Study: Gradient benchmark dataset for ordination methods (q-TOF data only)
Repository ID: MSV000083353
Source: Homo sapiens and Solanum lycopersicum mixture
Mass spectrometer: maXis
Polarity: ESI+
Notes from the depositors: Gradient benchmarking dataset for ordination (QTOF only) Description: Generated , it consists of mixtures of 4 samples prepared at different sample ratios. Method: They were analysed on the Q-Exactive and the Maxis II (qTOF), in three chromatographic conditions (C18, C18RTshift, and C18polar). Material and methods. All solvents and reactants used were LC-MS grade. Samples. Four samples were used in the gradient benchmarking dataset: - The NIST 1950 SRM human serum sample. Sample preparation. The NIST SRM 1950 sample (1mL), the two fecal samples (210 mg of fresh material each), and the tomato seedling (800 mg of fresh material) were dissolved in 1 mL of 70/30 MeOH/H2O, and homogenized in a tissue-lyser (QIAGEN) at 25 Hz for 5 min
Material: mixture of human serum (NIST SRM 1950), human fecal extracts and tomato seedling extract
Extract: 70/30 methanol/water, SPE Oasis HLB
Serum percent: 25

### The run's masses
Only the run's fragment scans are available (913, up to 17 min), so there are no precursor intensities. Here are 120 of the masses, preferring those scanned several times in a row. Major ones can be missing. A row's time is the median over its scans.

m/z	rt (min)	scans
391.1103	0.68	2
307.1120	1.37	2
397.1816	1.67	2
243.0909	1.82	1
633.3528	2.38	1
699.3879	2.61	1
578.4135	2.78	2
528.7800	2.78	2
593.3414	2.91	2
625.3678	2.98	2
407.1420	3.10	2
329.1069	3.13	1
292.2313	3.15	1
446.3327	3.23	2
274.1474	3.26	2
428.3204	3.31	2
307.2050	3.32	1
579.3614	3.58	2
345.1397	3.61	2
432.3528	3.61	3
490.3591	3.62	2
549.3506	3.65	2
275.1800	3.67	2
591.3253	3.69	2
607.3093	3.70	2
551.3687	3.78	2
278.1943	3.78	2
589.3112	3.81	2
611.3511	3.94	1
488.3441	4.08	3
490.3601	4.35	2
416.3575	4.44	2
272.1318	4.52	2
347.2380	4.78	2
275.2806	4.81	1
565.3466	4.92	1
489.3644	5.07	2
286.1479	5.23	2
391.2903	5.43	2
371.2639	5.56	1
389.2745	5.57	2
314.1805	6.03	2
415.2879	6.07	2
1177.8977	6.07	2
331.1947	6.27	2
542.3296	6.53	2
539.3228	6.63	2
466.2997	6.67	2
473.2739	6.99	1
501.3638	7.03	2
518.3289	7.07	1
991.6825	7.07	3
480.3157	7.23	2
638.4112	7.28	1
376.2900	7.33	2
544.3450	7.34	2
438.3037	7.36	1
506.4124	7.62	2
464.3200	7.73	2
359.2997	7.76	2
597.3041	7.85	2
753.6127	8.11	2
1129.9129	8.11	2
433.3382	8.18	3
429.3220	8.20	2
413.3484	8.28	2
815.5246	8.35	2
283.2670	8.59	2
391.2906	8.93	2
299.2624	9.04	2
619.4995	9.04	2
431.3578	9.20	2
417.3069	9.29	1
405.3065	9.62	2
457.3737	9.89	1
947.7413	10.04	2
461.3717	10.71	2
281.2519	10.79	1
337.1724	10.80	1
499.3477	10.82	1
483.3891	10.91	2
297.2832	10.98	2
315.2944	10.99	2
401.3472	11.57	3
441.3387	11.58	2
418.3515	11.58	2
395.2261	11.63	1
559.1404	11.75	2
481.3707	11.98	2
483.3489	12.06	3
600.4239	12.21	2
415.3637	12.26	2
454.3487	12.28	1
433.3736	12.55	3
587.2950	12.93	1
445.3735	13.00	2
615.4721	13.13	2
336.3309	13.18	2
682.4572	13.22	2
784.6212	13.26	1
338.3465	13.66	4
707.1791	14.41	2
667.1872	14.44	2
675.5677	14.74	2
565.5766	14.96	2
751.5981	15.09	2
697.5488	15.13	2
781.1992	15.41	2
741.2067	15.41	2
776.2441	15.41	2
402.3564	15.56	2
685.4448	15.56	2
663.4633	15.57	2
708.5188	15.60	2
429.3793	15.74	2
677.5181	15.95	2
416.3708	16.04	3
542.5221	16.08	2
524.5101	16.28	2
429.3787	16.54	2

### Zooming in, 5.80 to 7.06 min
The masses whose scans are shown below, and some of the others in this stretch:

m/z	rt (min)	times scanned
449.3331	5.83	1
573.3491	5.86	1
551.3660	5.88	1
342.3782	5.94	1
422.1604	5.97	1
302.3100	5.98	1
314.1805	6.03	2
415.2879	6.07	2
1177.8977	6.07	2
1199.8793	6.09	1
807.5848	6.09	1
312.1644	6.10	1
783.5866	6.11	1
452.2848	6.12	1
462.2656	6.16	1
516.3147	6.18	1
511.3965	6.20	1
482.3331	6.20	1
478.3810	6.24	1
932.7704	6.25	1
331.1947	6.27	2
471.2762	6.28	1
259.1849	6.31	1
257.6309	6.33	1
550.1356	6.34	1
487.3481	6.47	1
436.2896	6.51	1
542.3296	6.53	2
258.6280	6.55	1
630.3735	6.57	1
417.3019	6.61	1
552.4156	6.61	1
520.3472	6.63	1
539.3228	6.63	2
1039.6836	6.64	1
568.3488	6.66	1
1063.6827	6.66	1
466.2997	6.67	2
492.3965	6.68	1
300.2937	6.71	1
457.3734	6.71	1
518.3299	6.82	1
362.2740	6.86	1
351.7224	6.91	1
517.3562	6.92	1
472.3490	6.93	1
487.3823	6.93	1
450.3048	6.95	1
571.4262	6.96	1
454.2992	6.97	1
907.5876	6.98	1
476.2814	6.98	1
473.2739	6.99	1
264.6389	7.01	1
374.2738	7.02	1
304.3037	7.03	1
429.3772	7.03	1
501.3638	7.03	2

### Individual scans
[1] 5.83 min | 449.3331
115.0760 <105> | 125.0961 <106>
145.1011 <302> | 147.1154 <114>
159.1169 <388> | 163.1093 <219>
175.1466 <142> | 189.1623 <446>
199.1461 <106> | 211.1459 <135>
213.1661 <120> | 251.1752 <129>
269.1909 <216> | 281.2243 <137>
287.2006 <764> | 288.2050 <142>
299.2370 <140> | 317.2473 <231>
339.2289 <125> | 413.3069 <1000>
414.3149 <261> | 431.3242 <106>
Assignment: C27H45O5+; most likely C27H44O5 as [M+H]+. No structure assigned.
Annotated peaks: 115.0760 C6H11O2+; 125.0961 C8H13O+; 145.1011 C11H13+; 147.1154 C11H15+; 159.1169 C12H15+; 175.1466 C13H19+; 189.1623 C14H21+; 199.1461 C15H19+; 211.1459 C16H19+; 213.1661 C16H21+; 287.2006 C19H27O2+ (loss of C8H18O3); 299.2370 C21H31O+ (loss of C6H14O4); 317.2473 C21H33O2+ (loss of C6H12O3); 413.3069 C27H41O3+ (loss of 2 H2O)

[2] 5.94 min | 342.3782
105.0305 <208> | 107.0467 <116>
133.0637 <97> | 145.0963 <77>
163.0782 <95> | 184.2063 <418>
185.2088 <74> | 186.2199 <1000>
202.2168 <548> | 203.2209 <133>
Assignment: C22H48NO+; most likely C22H48NO as [M]+. No structure assigned.
Annotated peaks: 184.2063 C12H26N+ (loss of C10H22O); 186.2199 C12H28N+ (loss of C10H20O); 202.2168 C12H28NO+ (loss of C10H20)
Chance of each structure for C22H48NO [M]+: CCCCCCCCCC[N+](C)(C)CCCCCCCCCCO (in silico) 0.21; something else 0.79

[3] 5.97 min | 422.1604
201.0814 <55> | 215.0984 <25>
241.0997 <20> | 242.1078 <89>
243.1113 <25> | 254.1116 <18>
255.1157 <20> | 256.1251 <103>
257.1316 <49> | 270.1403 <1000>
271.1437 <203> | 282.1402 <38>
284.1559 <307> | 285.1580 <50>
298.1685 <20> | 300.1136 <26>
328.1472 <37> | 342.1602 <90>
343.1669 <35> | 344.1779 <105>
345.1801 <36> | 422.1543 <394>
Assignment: Tentatively CC(C)c1nc(N(C)S(C)(=O)=O)nc(-c2ccc(F)cc2)c1C=CC1OCCO1 or a related isomer (C20H24FN3O4S, [M+H]+).
Annotated peaks: 201.0814 C12H10FN2+; 242.1078 C14H13FN3+ (loss of C6H12O4S); 344.1779 C19H23FN3O2+ (loss of CH2O2S); 422.1543 C20H25FN3O4S+ precursor

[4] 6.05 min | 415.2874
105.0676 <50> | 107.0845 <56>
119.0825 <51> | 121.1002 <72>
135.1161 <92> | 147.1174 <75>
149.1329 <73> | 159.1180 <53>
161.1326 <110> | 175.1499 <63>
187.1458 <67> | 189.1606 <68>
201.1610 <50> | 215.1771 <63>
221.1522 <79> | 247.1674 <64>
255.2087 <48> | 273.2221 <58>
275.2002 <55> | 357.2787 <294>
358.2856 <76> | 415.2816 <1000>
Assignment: Ion formula probably C26H39O4+. May be an in-source fragment.
Annotated peaks: 107.0845 C8H11+; 121.1002 C9H13+; 135.1161 C10H15+; 147.1174 C11H15+; 149.1329 C11H17+; 159.1180 C12H15+; 161.1326 C12H17+; 175.1499 C13H19+; 187.1458 C14H19+; 215.1771 C16H23+; 221.1522 C14H21O2+ (loss of C12H18O2); 247.1674 C16H23O2+ (loss of C10H16O2); 255.2087 C19H27+ (loss of C7H12O4); 273.2221 C19H29O+ (loss of C7H10O3); 275.2002 C18H27O2+ (loss of C8H12O2); 357.2787 C24H37O2+ (loss of C2H2O2); 415.2816 C26H39O4+ precursor

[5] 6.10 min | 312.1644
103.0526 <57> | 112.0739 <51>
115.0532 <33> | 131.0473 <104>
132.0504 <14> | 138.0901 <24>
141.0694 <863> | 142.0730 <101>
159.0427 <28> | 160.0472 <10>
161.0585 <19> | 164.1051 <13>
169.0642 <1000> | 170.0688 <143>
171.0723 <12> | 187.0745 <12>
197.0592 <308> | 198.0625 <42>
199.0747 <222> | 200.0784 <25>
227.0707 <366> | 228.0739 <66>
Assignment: Ion formula probably C16H26NO3S+.
Annotated peaks: 103.0526 C8H7+; 112.0739 C6H10NO+; 131.0473 C9H7O+; 141.0694 C11H9+; 169.0642 C12H9O+

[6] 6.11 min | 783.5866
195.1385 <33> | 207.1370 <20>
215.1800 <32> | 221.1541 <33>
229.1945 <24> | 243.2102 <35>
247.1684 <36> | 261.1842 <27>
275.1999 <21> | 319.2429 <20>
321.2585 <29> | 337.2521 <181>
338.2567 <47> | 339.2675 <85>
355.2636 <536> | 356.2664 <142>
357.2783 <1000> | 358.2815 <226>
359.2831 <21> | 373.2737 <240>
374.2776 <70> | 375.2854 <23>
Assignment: Tentatively CC(CCC(=O)O)C1CCC2C3C(O)CC4CC(OC(=O)CCC(C)C5CCC6C7C(O)CC8CC(O)CCC8(C)C7CC(O)C56C)CCC4(C)C3CCC12C or a related isomer (C48H78O8, [M+H]+).
Annotated peaks: 337.2521 C24H33O+; 339.2675 C24H35O+; 355.2636 C24H35O2+; 357.2783 C24H37O2+; 373.2737 C24H37O3+
Chance of each structure for C48H78O8 [M+H]+: CC(CCC(=O)O)C1CCC2C3C(O)CC4CC(OC(=O)CCC(C)C5CCC6C7C(O)CC8CC(O)CCC8(C)C7CC(O)C56C)CCC4(C)C3CCC12C 0.34; CC(CCC(=O)OC1CCC2(C)C(C1)CC(O)C1C2CC(O)C2(C)C(C(C)CCC(=O)O)CCC12)C1CCC2C3CCC4CC(O)CCC4(C)C3CC(O)C12C 0.10; CC(CCC(=O)OC1CCC2(C)C(C1)CC(O)C1C2CC(O)C2(C)C(C(C)CCC(=O)O)CCC12)C1CCC2C3C(O)CC4CC(O)CCC4(C)C3CCC12C 0.07; something else 0.49

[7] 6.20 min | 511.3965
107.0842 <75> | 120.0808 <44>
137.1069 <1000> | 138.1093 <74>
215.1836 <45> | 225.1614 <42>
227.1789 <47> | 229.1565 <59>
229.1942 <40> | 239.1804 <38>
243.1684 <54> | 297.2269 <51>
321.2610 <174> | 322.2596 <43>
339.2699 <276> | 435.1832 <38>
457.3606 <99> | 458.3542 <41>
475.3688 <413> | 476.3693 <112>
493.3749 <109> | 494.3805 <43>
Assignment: Tentatively CC(CCC(=O)NCCNc1ccccc1)C1CCC2C3CCC4CC(O)CCC4(C)C3CC(O)C12C or a related isomer (C32H50N2O3, [M+H]+). Class: Steroids and steroid derivatives.
Annotated peaks: 107.0842 C8H11+; 120.0808 C8H10N+; 137.1069 C8H13N2+; 227.1789 C17H23+; 243.1684 C12H23N2O3+; 321.2610 C24H33+ (loss of C8H18N2O3); 339.2699 C24H35O+ (loss of C8H16N2O2); 457.3606 C32H45N2+ (loss of 3 H2O); 475.3688 C32H47N2O+ (loss of 2 H2O); 493.3749 C32H49N2O2+ (loss of H2O)

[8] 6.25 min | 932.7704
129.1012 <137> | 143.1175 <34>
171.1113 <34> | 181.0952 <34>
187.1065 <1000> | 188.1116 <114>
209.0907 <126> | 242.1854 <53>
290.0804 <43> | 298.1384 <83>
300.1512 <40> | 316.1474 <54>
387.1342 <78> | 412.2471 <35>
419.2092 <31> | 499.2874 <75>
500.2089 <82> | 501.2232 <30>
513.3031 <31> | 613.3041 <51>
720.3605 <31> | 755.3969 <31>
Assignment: Ion formula probably C60H102NO6+. A better scan would help confirm this. Much of the strong signal is not assigned to this ion.

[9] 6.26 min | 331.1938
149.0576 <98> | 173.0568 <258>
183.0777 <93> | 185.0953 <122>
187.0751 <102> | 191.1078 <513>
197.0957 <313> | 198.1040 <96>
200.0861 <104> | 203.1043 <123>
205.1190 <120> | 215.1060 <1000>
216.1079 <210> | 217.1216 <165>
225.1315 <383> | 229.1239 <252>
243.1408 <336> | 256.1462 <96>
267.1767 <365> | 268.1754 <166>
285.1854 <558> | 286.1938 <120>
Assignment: Tentatively Carnosol, CC(C)c1cc2c(c(O)c1O)C13CCCC(C)(C)C1CC2OC3=O (C20H26O4, [M+H]+). Class: Prenol lipids.
Annotated peaks: 185.0953 C13H13O+ (loss of C7H14O3); 187.0751 C12H11O2+ (loss of C8H16O2); 191.1078 C12H15O2+ (loss of C8H12O2); 197.0957 C14H13O+ (loss of C6H14O3); 203.1043 C13H15O2+ (loss of C7H12O2); 215.1060 C14H15O2+ (loss of C6H12O2); 217.1216 C14H17O2+ (loss of C6H10O2); 229.1239 C15H17O2+ (loss of C5H10O2); 267.1767 C19H23O+ (loss of CH2O2 + H2O); 285.1854 C19H25O2+ (loss of CH2O2)
Chance of each structure for C20H26O4 [M+H]+: Carnosol, CC(C)c1cc2c(c(O)c1O)C13CCCC(C)(C)C1CC2OC3=O 0.62; CC(C)c1cc2c(c(O)c1O)C1C3CCC(C)(C)C1CC2OC3=O 0.05; CC(C)c1cc(O)c2c(c1O)C1CC3C(C)(C)CCCC23C(=O)O1 0.04; CC(C)C1=CC(=O)C2=C(CCC3C(C)(C)CCCC23C(=O)O)C1=O 0.03; something else 0.26

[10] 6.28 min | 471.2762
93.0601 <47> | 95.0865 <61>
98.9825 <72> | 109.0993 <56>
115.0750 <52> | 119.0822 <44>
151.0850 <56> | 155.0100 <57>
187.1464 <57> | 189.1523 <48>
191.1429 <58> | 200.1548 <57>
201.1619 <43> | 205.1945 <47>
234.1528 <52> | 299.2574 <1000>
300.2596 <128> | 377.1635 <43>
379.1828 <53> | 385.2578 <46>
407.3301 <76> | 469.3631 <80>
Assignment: Likely the lipid LPG 15:0 (C21H43O9P, [M+H]+).
Annotated peaks: 95.0865 C7H11+; 98.9825 H4O4P+; 109.0993 C8H13+; 115.0750 C6H11O2+; 155.0100 C3H8O5P+; 187.1464 C14H19+; 191.1429 C13H19O+; 201.1619 C15H21+; 205.1945 C15H25+; 299.2574 C18H35O3+ (loss of C3H9O6P); 385.2578 C21H37O6+

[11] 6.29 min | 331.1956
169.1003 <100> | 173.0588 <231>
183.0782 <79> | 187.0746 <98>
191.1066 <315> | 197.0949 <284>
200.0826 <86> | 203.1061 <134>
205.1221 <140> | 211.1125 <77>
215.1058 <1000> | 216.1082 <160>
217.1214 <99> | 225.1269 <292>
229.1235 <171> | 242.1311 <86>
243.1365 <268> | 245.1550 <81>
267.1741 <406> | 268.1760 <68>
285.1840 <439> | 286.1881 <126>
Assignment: Tentatively Carnosol, CC(C)c1cc2c(c(O)c1O)C13CCCC(C)(C)C1CC2OC3=O (C20H26O4, [M+H]+). Class: Prenol lipids.
Annotated peaks: 169.1003 C13H13+ (loss of C7H14O4); 173.0588 C11H9O2+ (loss of C9H18O2); 183.0782 C13H11O+ (loss of C7H16O3); 187.0746 C12H11O2+ (loss of C8H16O2); 191.1066 C12H15O2+ (loss of C8H12O2); 197.0949 C14H13O+ (loss of C6H14O3); 203.1061 C13H15O2+ (loss of C7H12O2); 205.1221 C13H17O2+ (loss of C7H10O2); 211.1125 C15H15O+ (loss of C5H12O3); 215.1058 C14H15O2+ (loss of C6H12O2); 217.1214 C14H17O2+ (loss of C6H10O2); 225.1269 C16H17O+ (loss of C4H10O3); 229.1235 C15H17O2+ (loss of C5H10O2); 243.1365 C16H19O2+ (loss of C4H8O2); 245.1550 C16H21O2+ (loss of C4H6O2); 267.1741 C19H23O+ (loss of CH2O2 + H2O); 285.1840 C19H25O2+ (loss of CH2O2)
Chance of each structure for C20H26O4 [M+H]+: Carnosol, CC(C)c1cc2c(c(O)c1O)C13CCCC(C)(C)C1CC2OC3=O 0.64; CC(C)c1cc2c(c(O)c1O)C1C3CCC(C)(C)C1CC2OC3=O 0.05; CC(C)c1cc(O)c2c(c1O)C1CC3C(C)(C)CCCC23C(=O)O1 0.04; CC(C)C1=CC(=O)C2=C(CCC3C(C)(C)CCCC23C(=O)O)C1=O 0.03; something else 0.24

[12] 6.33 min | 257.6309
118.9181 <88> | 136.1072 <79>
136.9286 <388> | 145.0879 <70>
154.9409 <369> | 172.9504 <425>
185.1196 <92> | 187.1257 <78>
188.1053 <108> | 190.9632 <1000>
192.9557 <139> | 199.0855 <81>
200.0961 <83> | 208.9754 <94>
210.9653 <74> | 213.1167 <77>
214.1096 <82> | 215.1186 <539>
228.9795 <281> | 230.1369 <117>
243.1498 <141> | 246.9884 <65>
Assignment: Likely inorganic or metal-containing ion. A better scan would help confirm this.

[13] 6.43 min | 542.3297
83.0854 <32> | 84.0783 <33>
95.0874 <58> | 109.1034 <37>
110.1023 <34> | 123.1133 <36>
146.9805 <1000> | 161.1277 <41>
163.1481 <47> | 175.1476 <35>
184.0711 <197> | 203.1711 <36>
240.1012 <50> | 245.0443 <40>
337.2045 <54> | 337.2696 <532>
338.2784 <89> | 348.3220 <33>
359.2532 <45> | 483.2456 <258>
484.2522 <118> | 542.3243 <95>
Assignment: C26H50NNaO7P+; most likely C26H50NO7P as [M+Na]+. No structure assigned. Class: Glycerophospholipids.
Annotated peaks: 146.9805 C2H5NaO4P+; 163.1481 C12H19+; 483.2456 C23H41NaO7P+ (loss of C3H9N); 542.3243 C26H50NNaO7P+ precursor

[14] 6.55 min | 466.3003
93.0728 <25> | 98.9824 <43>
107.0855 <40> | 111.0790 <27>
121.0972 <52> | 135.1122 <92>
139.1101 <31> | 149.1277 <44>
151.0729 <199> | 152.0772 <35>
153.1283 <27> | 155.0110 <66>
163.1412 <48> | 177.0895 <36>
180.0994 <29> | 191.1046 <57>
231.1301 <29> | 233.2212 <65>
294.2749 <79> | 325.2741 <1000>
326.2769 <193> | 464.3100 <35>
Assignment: Ion formula probably C29H40NO4+. A better scan would help confirm this.

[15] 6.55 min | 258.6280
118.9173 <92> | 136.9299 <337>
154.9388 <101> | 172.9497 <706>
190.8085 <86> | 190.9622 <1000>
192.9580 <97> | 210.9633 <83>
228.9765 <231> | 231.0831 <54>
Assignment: Likely inorganic or metal-containing ion.

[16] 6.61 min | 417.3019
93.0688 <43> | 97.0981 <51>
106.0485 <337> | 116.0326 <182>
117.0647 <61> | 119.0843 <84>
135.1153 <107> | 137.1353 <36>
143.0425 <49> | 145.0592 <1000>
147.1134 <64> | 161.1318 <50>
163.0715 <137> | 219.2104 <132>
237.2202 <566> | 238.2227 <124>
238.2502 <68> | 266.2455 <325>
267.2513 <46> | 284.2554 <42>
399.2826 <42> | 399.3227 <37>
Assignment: C21H41N2O6+; most likely C21H40N2O6 as [M+H]+. No structure assigned.
Annotated peaks: 93.0688 C7H9+; 106.0485 C3H8NO3+; 116.0326 C4H6NO3+; 117.0647 C4H9N2O2+; 119.0843 C9H11+; 135.1153 C10H15+; 145.0592 C5H9N2O3+; 147.1134 C6H15N2O2+; 161.1318 C12H17+; 163.0715 C5H11N2O4+; 219.2104 C16H27+ (loss of C5H14N2O6); 237.2202 C16H29O+ (loss of C5H12N2O5); 238.2502 C16H32N+ (loss of C5H9NO6); 266.2455 C17H32NO+ (loss of C4H9NO5); 284.2554 C17H34NO2+ (loss of C4H7NO4); 399.2826 C21H39N2O5+ (loss of H2O)
Chance of each structure for C21H40N2O6 [M+H]+: CCCCCCCCCCCCCC(O)CC(=O)NCC(=O)NC(CO)C(=O)O (in silico) 0.15; CC(C)CCCCCCCCCCC(O)CC(=O)NCC(=O)NC(CO)C(=O)O (in silico) 0.06; something else 0.79

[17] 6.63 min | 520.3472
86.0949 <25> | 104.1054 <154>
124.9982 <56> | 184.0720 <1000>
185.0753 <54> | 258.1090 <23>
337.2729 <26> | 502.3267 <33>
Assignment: C26H51NO7P+; most likely C26H50NO7P as [M+H]+. No structure assigned. Class: Glycerophospholipids.
Annotated peaks: 104.1054 C5H14NO+; 124.9982 C2H6O4P+; 184.0720 C5H15NO4P+

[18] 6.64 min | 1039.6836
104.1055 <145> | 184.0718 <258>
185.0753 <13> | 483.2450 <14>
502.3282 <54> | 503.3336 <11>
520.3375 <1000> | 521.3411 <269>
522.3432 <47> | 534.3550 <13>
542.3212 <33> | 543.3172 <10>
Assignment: Comes out with scan 17, and together they fit one molecule, C26H50NO7P, as [M+H]+ there and [2M+H]+ here. The ion is then C52H101N2O14P2+.

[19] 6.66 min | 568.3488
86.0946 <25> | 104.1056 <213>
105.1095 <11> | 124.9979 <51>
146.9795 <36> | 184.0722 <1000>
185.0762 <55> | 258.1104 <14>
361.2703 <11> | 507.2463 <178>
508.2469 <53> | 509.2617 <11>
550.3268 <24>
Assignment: Likely the lipid LPC 22:6 (C30H50NO7P, [M+H]+).
Annotated peaks: 104.1056 C5H14NO+; 124.9979 C2H6O4P+; 184.0722 C5H15NO4P+

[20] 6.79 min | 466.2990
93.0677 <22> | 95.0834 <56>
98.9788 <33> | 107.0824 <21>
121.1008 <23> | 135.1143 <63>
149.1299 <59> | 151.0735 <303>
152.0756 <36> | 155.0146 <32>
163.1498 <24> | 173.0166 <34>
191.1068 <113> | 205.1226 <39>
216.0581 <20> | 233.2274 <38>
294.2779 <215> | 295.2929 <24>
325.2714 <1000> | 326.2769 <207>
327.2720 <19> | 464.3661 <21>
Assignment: A weak lead: LPE 17:1, C22H44NO7P, [M+H]+.
Annotated peaks: 151.0735 C9H11O2+; 191.1068 C12H15O2+; 294.2779 C19H36NO+ (loss of C3H9O6P); 325.2714 C20H37O3+ (loss of C2H8NO4P)

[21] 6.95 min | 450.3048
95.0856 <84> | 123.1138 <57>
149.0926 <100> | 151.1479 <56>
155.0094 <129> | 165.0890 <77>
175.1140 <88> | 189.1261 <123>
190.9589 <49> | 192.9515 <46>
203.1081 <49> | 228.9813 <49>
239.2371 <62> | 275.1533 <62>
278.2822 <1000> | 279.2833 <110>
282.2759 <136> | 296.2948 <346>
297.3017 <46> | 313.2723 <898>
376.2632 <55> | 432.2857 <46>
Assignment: Ion formula probably C22H45NO6P+.
Annotated peaks: 95.0856 C7H11+; 151.1479 C11H19+; 155.0094 C3H8O5P+; 165.0890 C10H13O2+; 189.1261 C13H17O+; 203.1081 C13H15O2+; 239.2371 C16H31O+; 278.2822 C19H36N+ (loss of C3H9O6P); 282.2759 C18H36NO+ (loss of C4H9O5P); 296.2948 C19H38NO+ (loss of C3H7O5P); 313.2723 C19H37O3+ (loss of C3H8NO3P); 376.2632 C19H39NO4P+ (loss of C3H6O2); 432.2857 C22H43NO5P+ (loss of H2O)

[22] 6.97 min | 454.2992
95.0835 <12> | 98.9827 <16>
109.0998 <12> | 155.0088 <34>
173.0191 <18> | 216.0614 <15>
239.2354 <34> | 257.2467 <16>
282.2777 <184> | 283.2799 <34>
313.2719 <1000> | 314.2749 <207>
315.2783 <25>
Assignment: A weak lead: LPE 16:0, C21H44NO7P, [M+H]+.
Annotated peaks: 282.2777 C18H36NO+ (loss of C3H9O6P); 313.2719 C19H37O3+ (loss of C2H8NO4P)

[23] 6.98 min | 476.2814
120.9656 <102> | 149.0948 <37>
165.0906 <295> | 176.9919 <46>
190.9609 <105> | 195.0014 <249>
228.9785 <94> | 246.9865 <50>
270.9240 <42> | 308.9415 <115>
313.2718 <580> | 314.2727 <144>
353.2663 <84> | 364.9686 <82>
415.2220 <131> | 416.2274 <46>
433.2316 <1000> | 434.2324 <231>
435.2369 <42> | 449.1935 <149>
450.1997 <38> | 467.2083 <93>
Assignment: Appears at about the same time as scan 22, and the two masses fit one molecule, C21H44NO7P, as [M+H]+ there and [M+Na]+ here. A weak lead: LPE 16:0, C21H44NO7P, [M+Na]+.
Annotated peaks: 165.0906 C10H13O2+; 176.9919 C3H7NaO5P+; 313.2718 C19H37O3+ (loss of C2H7NNaO4P); 353.2663 C19H38NaO4+ (loss of C2H6NO3P); 415.2220 C19H37NaO6P+ (loss of C2H7NO); 433.2316 C19H39NaO7P+ (loss of C2H5N)

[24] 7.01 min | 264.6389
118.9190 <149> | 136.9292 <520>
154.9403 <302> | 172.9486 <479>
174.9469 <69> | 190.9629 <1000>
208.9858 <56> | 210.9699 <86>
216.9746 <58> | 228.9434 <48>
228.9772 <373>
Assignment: Likely inorganic or metal-containing ion.

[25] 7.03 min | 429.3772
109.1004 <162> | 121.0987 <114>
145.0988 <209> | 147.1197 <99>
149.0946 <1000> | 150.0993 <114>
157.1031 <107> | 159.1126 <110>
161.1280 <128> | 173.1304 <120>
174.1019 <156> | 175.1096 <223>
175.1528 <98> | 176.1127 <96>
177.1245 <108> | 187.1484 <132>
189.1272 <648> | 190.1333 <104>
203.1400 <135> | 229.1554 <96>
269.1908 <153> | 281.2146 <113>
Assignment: Ion formula probably C29H49O2+. A better scan would help confirm this.
Annotated peaks: 109.1004 C8H13+; 149.0946 C10H13O+; 173.1304 C13H17+; 175.1096 C12H15O+; 187.1484 C14H19+; 189.1272 C13H17O+

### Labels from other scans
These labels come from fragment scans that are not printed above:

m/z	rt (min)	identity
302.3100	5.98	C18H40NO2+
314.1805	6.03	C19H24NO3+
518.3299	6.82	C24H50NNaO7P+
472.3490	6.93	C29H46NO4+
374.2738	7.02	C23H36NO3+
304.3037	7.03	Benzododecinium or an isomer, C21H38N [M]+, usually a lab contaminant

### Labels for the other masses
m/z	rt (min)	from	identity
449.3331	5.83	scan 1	probably C27H44O5 [M+H]+
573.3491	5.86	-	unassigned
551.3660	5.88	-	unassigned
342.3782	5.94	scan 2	probably C22H48NO [M]+
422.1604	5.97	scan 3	tentatively CC(C)c1nc(N(C)S(C)(=O)=O)nc(-c2ccc(F)cc2)c1C=CC1OCCO1 or an isomer, C20H24FN3O4S [M+H]+
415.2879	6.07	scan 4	tentatively C26H39O4+
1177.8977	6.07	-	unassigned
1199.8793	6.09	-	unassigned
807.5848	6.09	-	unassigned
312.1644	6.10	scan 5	tentatively C16H26NO3S+
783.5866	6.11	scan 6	tentatively CC(CCC(=O)O)C1CCC2C3C(O)CC4CC(OC(=O)CCC(C)C5CCC6C7C(O)CC8CC(O)CCC8(C)C7CC(O)C56C)CCC4(C)C3CCC12C or an isomer, C48H78O8 [M+H]+
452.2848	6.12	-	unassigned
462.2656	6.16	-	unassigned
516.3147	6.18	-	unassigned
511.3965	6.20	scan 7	tentatively CC(CCC(=O)NCCNc1ccccc1)C1CCC2C3CCC4CC(O)CCC4(C)C3CC(O)C12C or an isomer, C32H50N2O3 [M+H]+
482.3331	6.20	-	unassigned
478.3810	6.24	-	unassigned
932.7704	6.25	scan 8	tentatively C60H102NO6+ (the spectrum may be mixed)
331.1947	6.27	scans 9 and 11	tentatively Carnosol, C20H26O4 [M+H]+
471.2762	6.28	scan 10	likely LPG 15:0, C21H43O9P [M+H]+
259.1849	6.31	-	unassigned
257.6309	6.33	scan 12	probably an inorganic or metal-containing ion
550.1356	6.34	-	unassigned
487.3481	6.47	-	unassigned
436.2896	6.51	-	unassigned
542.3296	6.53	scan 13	probably C26H50NO7P [M+Na]+
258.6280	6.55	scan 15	probably an inorganic or metal-containing ion
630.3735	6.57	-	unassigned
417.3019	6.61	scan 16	probably C21H40N2O6 [M+H]+
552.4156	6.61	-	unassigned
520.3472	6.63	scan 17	probably C26H50NO7P [M+H]+
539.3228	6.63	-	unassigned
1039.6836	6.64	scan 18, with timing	probably [2M+H]+ of the molecule that gives 520.3472 (C26H50NO7P)
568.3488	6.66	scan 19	likely LPC 22:6, C30H50NO7P [M+H]+
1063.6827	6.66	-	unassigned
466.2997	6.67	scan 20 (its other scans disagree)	tentatively LPE 17:1, C22H44NO7P [M+H]+, often an added standard
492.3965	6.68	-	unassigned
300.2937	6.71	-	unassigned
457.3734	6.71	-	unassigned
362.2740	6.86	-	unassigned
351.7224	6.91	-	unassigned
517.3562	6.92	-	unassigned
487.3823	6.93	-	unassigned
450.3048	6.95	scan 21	tentatively C22H45NO6P+
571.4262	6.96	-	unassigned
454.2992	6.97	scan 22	tentatively LPE 16:0, C21H44NO7P [M+H]+
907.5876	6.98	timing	probably [2M+H]+ of the molecule that gives 454.2992 (tentatively LPE 16:0)
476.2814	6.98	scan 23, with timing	probably [M+Na]+ of the molecule that gives 454.2992 (tentatively LPE 16:0)
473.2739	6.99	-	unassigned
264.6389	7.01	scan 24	probably an inorganic or metal-containing ion
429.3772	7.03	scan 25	tentatively C29H49O2+
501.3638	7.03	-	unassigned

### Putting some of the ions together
- At 6.63 min, 2 masses probably come from one molecule, C26H50NO7P: 520.3472 [M+H]+ and 1039.6836 [2M+H]+.
- At 6.97 min, 3 masses probably come from one molecule, tentatively LPE 16:0 (C21H44NO7P): 454.2992 [M+H]+, 476.2814 [M+Na]+ and 907.5876 [2M+H]+.